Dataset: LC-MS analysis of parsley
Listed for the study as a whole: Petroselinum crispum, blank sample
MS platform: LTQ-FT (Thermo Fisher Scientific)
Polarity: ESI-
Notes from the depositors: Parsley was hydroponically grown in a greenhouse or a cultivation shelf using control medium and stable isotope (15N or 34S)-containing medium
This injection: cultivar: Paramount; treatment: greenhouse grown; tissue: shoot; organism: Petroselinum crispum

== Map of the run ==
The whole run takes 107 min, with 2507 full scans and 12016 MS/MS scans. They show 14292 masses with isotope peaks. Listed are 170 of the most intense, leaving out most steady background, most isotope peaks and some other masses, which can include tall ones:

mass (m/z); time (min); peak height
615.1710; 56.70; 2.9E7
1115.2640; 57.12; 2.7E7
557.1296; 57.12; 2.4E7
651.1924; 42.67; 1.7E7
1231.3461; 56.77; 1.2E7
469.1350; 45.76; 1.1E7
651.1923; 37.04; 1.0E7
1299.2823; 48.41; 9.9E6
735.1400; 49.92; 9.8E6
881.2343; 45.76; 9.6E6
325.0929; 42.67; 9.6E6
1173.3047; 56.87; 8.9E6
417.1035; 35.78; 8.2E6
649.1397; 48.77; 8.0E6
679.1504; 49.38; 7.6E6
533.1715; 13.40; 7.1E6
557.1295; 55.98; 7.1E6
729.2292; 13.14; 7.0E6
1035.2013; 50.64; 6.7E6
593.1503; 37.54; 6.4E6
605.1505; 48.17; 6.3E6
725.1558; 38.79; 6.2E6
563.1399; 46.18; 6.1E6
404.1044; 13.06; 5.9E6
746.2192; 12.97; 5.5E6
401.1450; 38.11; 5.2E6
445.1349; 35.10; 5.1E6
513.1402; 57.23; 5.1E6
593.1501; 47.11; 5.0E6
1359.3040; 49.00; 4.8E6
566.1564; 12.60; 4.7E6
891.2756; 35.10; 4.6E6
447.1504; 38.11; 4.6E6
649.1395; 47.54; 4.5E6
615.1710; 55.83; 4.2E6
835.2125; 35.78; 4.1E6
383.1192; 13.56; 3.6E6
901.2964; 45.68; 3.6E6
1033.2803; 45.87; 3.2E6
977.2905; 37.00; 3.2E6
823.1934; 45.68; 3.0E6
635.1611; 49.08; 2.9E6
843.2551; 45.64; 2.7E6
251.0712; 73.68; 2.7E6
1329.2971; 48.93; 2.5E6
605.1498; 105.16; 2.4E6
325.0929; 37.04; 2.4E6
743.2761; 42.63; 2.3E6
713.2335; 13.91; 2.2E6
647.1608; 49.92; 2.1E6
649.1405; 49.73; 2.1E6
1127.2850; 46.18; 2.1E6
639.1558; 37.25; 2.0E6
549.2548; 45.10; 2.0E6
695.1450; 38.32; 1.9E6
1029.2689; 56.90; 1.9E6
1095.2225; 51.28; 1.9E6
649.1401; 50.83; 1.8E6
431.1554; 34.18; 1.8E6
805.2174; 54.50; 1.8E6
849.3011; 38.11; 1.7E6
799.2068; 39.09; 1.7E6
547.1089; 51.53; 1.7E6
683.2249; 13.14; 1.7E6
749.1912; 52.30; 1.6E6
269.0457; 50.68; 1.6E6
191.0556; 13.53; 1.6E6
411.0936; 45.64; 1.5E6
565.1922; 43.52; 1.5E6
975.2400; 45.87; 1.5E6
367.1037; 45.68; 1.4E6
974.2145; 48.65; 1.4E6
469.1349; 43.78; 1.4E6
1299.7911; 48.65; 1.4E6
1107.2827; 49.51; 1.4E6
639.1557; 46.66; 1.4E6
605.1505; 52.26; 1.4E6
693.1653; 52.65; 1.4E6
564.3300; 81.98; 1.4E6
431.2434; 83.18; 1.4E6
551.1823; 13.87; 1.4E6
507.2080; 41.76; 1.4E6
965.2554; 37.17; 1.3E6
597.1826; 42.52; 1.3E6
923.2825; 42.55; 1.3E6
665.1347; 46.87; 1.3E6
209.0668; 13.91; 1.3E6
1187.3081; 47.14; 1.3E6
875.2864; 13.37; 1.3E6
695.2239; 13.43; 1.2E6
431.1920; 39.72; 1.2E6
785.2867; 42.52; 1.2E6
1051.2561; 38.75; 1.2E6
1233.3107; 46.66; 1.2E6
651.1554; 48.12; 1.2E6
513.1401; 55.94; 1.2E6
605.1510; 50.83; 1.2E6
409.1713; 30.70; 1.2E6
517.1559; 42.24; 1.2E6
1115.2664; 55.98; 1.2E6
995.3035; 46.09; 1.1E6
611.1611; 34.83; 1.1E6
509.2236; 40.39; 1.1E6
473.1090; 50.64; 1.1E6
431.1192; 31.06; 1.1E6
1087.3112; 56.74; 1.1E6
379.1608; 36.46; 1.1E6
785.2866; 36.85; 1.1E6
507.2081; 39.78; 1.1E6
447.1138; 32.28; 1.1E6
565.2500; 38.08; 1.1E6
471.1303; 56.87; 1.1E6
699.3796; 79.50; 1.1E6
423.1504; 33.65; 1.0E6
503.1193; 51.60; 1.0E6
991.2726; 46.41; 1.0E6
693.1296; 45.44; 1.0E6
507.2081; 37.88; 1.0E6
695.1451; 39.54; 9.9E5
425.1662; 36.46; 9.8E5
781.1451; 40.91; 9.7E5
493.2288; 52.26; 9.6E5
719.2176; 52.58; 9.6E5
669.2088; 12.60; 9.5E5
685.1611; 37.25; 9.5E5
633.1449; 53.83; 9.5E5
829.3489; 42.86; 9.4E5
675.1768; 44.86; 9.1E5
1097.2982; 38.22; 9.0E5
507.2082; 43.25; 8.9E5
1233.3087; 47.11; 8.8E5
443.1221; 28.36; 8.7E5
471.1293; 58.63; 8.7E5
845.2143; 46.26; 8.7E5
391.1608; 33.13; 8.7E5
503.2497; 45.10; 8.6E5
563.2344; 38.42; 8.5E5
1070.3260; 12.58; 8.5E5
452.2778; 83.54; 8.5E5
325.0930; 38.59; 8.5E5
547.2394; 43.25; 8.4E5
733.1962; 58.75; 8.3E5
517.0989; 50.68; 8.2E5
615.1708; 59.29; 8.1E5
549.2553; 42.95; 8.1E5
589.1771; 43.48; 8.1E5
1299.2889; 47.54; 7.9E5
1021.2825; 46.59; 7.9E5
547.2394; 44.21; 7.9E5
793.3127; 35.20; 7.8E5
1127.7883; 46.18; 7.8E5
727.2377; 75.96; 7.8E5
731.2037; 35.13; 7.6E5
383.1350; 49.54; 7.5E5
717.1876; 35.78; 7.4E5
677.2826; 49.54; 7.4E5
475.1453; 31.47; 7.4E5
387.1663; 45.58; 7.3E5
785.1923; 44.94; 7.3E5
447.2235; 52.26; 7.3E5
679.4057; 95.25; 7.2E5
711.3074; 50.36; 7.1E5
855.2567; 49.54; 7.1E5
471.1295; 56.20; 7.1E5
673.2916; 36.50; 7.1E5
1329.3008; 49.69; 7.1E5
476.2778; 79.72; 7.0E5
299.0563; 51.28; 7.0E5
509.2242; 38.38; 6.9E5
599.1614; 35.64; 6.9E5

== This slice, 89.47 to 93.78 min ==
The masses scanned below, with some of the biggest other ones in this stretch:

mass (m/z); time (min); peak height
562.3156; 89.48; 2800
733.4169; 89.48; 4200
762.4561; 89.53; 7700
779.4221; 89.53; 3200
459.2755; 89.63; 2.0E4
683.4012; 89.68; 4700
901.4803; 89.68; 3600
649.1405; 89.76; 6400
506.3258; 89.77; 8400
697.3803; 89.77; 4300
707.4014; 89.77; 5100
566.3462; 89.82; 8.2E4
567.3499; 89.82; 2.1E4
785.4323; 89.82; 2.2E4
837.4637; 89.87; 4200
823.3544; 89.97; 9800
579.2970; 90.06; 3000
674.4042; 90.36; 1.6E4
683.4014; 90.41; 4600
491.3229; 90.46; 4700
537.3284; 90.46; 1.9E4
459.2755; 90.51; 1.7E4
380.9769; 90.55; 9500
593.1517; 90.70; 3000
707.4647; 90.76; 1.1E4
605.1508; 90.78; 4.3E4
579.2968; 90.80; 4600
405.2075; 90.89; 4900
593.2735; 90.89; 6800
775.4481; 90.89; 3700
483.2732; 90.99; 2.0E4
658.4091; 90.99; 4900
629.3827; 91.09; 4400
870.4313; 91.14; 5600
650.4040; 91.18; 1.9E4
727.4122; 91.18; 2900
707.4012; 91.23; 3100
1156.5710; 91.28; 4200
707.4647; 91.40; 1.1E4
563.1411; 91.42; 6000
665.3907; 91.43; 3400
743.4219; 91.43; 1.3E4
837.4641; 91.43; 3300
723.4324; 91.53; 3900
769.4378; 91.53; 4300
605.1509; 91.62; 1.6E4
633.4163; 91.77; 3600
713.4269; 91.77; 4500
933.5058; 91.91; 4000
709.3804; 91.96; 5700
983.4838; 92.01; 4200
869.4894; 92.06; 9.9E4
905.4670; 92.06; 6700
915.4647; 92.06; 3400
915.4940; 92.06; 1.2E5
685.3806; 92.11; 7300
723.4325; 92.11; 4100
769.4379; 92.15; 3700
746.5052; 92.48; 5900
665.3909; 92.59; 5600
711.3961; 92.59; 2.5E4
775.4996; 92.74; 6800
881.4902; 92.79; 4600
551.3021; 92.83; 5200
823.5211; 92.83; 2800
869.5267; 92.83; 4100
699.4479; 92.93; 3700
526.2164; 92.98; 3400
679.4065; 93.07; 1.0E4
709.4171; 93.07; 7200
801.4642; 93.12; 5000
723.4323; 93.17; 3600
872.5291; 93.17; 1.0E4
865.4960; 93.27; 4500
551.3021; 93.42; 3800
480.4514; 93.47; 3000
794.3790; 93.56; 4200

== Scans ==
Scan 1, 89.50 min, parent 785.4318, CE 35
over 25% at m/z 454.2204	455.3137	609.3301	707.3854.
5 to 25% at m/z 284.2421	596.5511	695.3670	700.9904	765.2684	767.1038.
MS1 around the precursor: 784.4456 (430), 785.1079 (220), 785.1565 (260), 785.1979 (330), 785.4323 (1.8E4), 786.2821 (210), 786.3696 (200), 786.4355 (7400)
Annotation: Best ion formula, uncertain: C40H65O15-. (p = 0.66).
Peak formulas, by exact mass: 454.2204 = C23H34O9-•; 609.3301 = C32H49O11-; 695.3670 = C36H55O13-; 707.3854 = C34H59O15-

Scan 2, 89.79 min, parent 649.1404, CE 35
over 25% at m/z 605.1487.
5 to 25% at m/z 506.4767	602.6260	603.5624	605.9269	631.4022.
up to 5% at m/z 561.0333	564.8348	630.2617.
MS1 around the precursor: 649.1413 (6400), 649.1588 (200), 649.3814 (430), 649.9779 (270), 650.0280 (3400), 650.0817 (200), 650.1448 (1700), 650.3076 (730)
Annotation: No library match. Formula candidates: C29H29O17- 0.30.

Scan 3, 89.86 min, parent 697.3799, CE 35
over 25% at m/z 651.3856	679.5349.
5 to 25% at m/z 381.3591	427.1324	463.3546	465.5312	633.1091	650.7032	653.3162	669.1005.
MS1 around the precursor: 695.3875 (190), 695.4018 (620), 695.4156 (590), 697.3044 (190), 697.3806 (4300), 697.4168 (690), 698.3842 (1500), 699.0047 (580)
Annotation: Best ion formula, uncertain: C36H57O13-. Much of the strong signal is not assigned to this ion.

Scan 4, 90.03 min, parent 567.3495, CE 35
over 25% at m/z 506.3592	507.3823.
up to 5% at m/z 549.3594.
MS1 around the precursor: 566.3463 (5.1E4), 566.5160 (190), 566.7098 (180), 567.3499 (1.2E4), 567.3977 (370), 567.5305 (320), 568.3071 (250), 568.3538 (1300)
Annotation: Best ion formula, uncertain: C27H53NO9P-. The selected precursor is its M+1 isotope peak.

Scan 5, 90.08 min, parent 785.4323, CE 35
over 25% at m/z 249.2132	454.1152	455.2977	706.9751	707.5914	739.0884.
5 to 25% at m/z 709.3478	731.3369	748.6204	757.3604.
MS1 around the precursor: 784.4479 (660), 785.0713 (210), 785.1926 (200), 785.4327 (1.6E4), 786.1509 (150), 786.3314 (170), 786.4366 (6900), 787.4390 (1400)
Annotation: Best ion formula, uncertain: C40H65O15-. Much of the strong signal is not assigned to this ion.

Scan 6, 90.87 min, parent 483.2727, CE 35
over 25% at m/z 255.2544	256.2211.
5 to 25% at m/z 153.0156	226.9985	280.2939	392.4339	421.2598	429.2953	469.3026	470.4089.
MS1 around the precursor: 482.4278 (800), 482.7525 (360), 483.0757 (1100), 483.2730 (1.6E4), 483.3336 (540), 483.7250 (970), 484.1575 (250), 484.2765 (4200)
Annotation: Best ion formula, uncertain: C22H44O9P-. A better scan would help confirm this.

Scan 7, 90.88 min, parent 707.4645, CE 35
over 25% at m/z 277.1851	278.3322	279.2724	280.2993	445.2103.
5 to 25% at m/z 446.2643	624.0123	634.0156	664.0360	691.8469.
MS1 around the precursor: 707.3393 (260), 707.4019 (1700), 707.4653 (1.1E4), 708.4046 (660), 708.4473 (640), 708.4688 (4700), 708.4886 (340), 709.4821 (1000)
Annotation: Best ion formula, uncertain: C38H69NaO8P-. Another ion of the same compound would help confirm this. Much of the strong signal is not assigned to this ion.

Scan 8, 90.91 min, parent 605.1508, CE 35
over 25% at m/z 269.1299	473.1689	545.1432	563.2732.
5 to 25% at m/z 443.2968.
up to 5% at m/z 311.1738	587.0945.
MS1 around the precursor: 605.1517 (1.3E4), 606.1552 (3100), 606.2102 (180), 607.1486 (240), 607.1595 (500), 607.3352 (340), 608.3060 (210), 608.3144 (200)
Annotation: Best ion formula, uncertain: C28H29O15-. A better scan would help confirm this. Much of the strong signal is not assigned to this ion.

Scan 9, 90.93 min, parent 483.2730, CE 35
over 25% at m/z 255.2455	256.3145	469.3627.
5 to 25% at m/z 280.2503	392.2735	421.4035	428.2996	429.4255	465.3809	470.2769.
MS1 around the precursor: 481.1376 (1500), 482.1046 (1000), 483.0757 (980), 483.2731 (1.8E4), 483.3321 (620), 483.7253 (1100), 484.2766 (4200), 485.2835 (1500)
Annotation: Best ion formula, uncertain: C22H44O9P-. A better scan would help confirm this. Much of the strong signal is not assigned to this ion.

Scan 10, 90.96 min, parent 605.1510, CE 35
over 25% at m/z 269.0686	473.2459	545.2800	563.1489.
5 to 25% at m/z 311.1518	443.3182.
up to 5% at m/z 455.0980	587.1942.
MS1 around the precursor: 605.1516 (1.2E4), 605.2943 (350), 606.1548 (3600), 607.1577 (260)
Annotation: Best ion formula, uncertain: C28H29O15-. A better scan would help confirm this. Much of the strong signal is not assigned to this ion.

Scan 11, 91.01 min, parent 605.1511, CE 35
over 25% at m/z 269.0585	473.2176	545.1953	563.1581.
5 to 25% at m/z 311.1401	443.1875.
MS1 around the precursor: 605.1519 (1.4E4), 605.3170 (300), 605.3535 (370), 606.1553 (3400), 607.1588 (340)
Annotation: Best ion formula, uncertain: C28H29O15-. A better scan would help confirm this. Much of the strong signal is not assigned to this ion.

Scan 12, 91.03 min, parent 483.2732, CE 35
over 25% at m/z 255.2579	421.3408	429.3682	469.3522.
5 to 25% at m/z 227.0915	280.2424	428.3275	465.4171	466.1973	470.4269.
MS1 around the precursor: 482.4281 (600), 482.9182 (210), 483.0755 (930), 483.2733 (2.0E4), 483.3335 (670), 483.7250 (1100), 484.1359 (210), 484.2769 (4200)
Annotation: Best ion formula, uncertain: C22H44O9P-. A better scan would help confirm this. Much of the strong signal is not assigned to this ion.

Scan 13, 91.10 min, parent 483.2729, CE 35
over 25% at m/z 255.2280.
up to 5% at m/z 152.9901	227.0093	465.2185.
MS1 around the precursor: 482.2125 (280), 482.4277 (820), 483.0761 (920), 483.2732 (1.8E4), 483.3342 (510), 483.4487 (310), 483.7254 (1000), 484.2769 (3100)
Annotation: Best ion formula, uncertain: C22H44O9P-. Much of the strong signal is not assigned to this ion.

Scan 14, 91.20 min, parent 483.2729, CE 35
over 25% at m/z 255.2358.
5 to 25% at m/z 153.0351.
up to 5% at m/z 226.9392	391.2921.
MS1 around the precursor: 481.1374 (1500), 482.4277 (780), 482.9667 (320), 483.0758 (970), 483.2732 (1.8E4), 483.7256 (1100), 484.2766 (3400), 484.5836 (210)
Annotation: Best ion formula, uncertain: C22H44O9P-. A better scan would help confirm this. Much of the strong signal is not assigned to this ion.

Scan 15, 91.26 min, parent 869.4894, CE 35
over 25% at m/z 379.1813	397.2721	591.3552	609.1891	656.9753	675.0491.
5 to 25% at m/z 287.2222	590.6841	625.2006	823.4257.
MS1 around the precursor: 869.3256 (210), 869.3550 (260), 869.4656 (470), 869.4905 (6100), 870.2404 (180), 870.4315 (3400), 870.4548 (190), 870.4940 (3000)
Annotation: Best ion formula, uncertain: C45H73O16-. A better scan would help confirm this. Much of the strong signal is not assigned to this ion.

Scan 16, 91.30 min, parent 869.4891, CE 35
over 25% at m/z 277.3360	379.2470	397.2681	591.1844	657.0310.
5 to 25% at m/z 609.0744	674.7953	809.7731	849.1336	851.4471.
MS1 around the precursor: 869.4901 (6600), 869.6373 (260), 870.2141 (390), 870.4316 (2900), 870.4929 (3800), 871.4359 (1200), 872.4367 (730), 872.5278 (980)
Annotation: Best ion formula, uncertain: C45H73O16-. A better scan would help confirm this. Much of the strong signal is not assigned to this ion.

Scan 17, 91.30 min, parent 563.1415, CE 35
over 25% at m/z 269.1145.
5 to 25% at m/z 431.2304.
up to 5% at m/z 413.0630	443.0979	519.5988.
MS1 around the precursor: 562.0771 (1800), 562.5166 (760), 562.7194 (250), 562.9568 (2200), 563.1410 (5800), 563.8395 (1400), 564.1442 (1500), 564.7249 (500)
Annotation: Best ion formula, uncertain: C26H27O14-. A better scan would help confirm this. Much of the strong signal is not assigned to this ion.

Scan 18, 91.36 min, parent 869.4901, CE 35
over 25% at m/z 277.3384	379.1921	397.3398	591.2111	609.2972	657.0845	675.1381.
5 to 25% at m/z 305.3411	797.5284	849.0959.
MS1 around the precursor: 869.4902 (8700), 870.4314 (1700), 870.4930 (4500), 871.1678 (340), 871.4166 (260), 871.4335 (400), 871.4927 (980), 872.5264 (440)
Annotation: Best ion formula, uncertain: C45H73O16-. A better scan would help confirm this. Much of the strong signal is not assigned to this ion.

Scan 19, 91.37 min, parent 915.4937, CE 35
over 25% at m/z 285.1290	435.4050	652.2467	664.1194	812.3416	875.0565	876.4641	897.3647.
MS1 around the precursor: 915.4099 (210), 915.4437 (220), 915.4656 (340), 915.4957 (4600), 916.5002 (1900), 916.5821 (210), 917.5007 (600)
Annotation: Elutes with scan 15, and the two masses fit one molecule, C45H74O16, as [M-H]- there and [M+HCOO]- here. That would make the ion C46H75O18-.

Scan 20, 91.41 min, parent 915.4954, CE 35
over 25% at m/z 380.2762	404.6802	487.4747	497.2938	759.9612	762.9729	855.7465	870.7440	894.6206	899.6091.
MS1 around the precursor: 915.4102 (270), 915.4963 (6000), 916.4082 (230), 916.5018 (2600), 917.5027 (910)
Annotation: Comes out with scan 15, and together they fit one molecule, C45H74O16, as [M-H]- there and [M+HCOO]- here. The ion is then C46H75O18-.

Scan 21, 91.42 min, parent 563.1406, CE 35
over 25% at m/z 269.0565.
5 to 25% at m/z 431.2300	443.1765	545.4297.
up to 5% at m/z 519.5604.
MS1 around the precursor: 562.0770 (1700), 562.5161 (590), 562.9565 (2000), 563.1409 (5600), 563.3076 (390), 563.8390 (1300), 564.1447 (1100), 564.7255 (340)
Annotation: Best ion formula, uncertain: C26H27O14-. A better scan would help confirm this. Much of the strong signal is not assigned to this ion.

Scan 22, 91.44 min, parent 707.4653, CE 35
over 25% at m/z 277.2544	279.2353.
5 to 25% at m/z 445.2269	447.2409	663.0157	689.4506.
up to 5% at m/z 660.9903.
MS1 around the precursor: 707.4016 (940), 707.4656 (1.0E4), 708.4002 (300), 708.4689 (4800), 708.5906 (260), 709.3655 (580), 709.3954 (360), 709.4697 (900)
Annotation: Best ion formula, uncertain: C40H68O8P-.

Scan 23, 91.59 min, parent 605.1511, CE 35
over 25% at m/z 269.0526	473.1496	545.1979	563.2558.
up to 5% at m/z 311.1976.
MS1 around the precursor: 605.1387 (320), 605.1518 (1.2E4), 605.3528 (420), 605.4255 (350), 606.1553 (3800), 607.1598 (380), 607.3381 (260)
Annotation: Best ion formula, uncertain: C28H29O15-. A better scan would help confirm this.

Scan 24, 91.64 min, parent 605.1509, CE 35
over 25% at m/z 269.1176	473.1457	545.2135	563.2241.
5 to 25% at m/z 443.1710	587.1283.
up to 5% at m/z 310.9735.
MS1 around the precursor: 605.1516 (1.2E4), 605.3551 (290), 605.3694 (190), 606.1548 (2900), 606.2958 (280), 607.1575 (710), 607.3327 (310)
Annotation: Best ion formula, uncertain: C28H29O15-. A better scan would help confirm this. (p = 0.83).
Peak formulas, by exact mass: 269.1176 = C17H17O3-; 443.1710 = C24H27O8-; 473.1457 = C24H25O10-

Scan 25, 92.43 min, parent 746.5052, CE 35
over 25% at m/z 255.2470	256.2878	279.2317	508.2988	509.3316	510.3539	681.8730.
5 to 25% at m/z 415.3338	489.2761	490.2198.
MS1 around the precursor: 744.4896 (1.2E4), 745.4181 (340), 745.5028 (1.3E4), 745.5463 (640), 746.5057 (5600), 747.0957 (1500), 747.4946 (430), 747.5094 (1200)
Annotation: Ion formula C40H74O10P-; adduct and structure open. The selected precursor is its M+1 isotope peak.

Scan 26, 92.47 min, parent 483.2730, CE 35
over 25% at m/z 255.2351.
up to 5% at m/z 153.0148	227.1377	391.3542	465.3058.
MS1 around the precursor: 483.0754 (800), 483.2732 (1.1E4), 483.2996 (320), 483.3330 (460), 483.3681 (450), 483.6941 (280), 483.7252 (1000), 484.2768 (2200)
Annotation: Best ion formula, uncertain: C22H44O9P-.

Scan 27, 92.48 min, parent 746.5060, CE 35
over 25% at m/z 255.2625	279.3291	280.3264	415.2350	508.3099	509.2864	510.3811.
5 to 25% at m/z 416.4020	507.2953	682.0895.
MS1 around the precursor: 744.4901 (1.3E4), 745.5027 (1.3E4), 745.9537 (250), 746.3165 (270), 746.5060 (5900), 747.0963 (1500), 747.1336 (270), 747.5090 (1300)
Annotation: Best ion formula, uncertain: C40H74O10P-. The selected precursor is its M+1 isotope peak.

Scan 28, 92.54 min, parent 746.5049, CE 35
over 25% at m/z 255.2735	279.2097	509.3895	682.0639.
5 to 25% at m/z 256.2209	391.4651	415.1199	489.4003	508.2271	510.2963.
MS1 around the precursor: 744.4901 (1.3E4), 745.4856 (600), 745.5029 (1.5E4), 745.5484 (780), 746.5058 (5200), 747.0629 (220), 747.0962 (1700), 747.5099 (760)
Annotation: Best ion formula, uncertain: C40H74O10P-. The selected precursor is its M+1 isotope peak.

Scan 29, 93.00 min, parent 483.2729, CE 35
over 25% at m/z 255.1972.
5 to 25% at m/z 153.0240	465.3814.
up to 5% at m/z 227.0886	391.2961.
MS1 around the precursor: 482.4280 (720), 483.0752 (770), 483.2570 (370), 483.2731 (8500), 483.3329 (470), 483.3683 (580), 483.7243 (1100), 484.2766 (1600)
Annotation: A weak lead: LPG 16:0, C22H45O9P, [M-H]-. A better scan would help confirm this. (p = 0.67).
Peak formulas, by exact mass: 255.1972 = C15H27O3-

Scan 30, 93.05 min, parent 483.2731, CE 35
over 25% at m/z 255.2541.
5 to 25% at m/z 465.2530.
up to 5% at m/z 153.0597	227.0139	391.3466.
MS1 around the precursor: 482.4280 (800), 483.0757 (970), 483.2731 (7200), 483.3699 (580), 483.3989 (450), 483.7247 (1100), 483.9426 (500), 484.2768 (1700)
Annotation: Best ion formula, uncertain: C22H44O9P-. A better scan would help confirm this. Much of the strong signal is not assigned to this ion.

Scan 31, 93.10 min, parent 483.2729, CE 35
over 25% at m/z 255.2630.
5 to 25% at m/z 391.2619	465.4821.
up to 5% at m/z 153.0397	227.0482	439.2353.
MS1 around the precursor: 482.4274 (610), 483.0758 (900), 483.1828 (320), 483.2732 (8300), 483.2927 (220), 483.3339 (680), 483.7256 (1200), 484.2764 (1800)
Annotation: Best ion formula, uncertain: C22H44O9P-. A better scan would help confirm this. Much of the strong signal is not assigned to this ion.

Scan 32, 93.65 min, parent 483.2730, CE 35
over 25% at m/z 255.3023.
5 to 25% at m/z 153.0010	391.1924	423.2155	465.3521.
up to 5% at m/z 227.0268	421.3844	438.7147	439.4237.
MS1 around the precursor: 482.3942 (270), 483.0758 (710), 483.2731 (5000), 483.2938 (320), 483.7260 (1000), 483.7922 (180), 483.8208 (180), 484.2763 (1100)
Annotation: Best ion formula, uncertain: C22H44O9P-. A better scan would help confirm this. Much of the strong signal is not assigned to this ion.

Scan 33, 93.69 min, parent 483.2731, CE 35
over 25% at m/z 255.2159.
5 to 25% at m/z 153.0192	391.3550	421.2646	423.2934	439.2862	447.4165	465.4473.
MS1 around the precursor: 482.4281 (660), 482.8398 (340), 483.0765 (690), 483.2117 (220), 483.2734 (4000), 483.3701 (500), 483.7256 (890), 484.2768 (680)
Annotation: Best ion formula, uncertain: C22H44O9P-. A better scan would help confirm this. Much of the strong signal is not assigned to this ion.

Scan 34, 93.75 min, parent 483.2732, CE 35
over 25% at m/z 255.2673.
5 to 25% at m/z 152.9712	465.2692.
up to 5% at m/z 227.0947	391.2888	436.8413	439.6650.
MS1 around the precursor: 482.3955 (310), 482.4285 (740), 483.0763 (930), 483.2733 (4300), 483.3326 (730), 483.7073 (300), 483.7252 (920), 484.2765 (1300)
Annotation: Best ion formula, uncertain: C22H44O9P-. A better scan would help confirm this.

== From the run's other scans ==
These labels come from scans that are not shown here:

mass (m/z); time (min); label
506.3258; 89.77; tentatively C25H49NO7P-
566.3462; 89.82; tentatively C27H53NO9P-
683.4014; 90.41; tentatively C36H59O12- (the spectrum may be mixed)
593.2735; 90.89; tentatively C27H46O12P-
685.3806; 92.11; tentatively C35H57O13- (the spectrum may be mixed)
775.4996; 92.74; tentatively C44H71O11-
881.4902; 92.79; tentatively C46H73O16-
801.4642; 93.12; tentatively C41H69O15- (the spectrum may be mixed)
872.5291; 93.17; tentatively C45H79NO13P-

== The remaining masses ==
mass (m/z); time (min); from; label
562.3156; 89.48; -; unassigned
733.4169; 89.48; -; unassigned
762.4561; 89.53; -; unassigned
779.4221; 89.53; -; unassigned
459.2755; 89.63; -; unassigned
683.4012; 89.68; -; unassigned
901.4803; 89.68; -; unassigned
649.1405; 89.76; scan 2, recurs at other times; unassigned (perhaps background, or a peak's tail)
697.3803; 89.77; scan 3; tentatively C36H57O13- (the spectrum may be mixed)
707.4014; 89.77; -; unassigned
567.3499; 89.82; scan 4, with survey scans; probably an isotope peak of 566.3462
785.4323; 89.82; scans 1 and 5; tentatively C40H65O15-
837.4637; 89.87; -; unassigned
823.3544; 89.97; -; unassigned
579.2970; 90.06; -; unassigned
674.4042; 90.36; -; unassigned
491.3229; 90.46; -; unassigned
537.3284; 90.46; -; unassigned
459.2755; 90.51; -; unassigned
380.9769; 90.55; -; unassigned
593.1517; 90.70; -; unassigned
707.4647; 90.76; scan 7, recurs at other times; tentatively C38H69NaO8P- (the spectrum may be mixed) (perhaps background, or a peak's tail)
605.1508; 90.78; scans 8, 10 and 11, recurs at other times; tentatively C28H29O15- (the spectrum may be mixed) (perhaps background, or a peak's tail)
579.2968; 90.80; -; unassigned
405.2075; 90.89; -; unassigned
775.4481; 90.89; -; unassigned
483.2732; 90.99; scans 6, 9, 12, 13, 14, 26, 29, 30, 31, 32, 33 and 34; tentatively LPG 16:0, C22H45O9P [M-H]-
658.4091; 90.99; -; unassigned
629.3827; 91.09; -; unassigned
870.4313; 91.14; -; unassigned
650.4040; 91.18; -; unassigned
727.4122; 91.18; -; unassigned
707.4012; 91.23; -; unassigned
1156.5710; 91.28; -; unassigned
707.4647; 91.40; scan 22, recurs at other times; tentatively C40H68O8P- (perhaps background, or a peak's tail)
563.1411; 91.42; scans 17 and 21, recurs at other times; tentatively C26H27O14- (the spectrum may be mixed) (perhaps background, or a peak's tail)
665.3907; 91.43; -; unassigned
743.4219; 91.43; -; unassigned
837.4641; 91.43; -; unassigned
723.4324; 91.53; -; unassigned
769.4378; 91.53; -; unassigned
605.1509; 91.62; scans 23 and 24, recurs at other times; tentatively C28H29O15- (perhaps background, or a peak's tail)
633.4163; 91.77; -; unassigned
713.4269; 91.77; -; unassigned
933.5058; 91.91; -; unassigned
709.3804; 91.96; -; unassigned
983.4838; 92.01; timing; probably [M+HCOO+HCOONa]- of the molecule that gives 915.4940 (tentatively C45H74O16)
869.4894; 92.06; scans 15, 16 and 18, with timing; probably [M-H]- of the molecule that gives 915.4940 (tentatively C45H74O16)
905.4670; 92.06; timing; probably [M+Cl]- of the molecule that gives 915.4940 (tentatively C45H74O16)
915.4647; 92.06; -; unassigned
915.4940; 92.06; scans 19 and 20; tentatively C46H75O18- (the spectrum may be mixed), which with 869.4894, 905.4670 and 983.4838 fits [M+HCOO]- of C45H74O16
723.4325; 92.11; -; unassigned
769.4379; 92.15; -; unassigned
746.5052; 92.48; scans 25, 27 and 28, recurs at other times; perhaps an isotope peak of C40H74O10P- (perhaps background, or a peak's tail)
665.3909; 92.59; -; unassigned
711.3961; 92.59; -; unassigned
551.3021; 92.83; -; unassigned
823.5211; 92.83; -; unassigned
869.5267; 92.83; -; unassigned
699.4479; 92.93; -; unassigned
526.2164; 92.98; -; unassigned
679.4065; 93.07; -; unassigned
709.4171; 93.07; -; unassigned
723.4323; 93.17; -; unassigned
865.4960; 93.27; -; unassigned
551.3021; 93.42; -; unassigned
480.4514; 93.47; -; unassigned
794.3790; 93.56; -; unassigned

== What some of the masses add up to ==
- At 92.06 min, 4 masses probably come from one molecule, C45H74O16: 915.4940 [M+HCOO]-, 869.4894 [M-H]-, 905.4670 [M+Cl]- and 983.4838 [M+HCOO+HCOONa]-.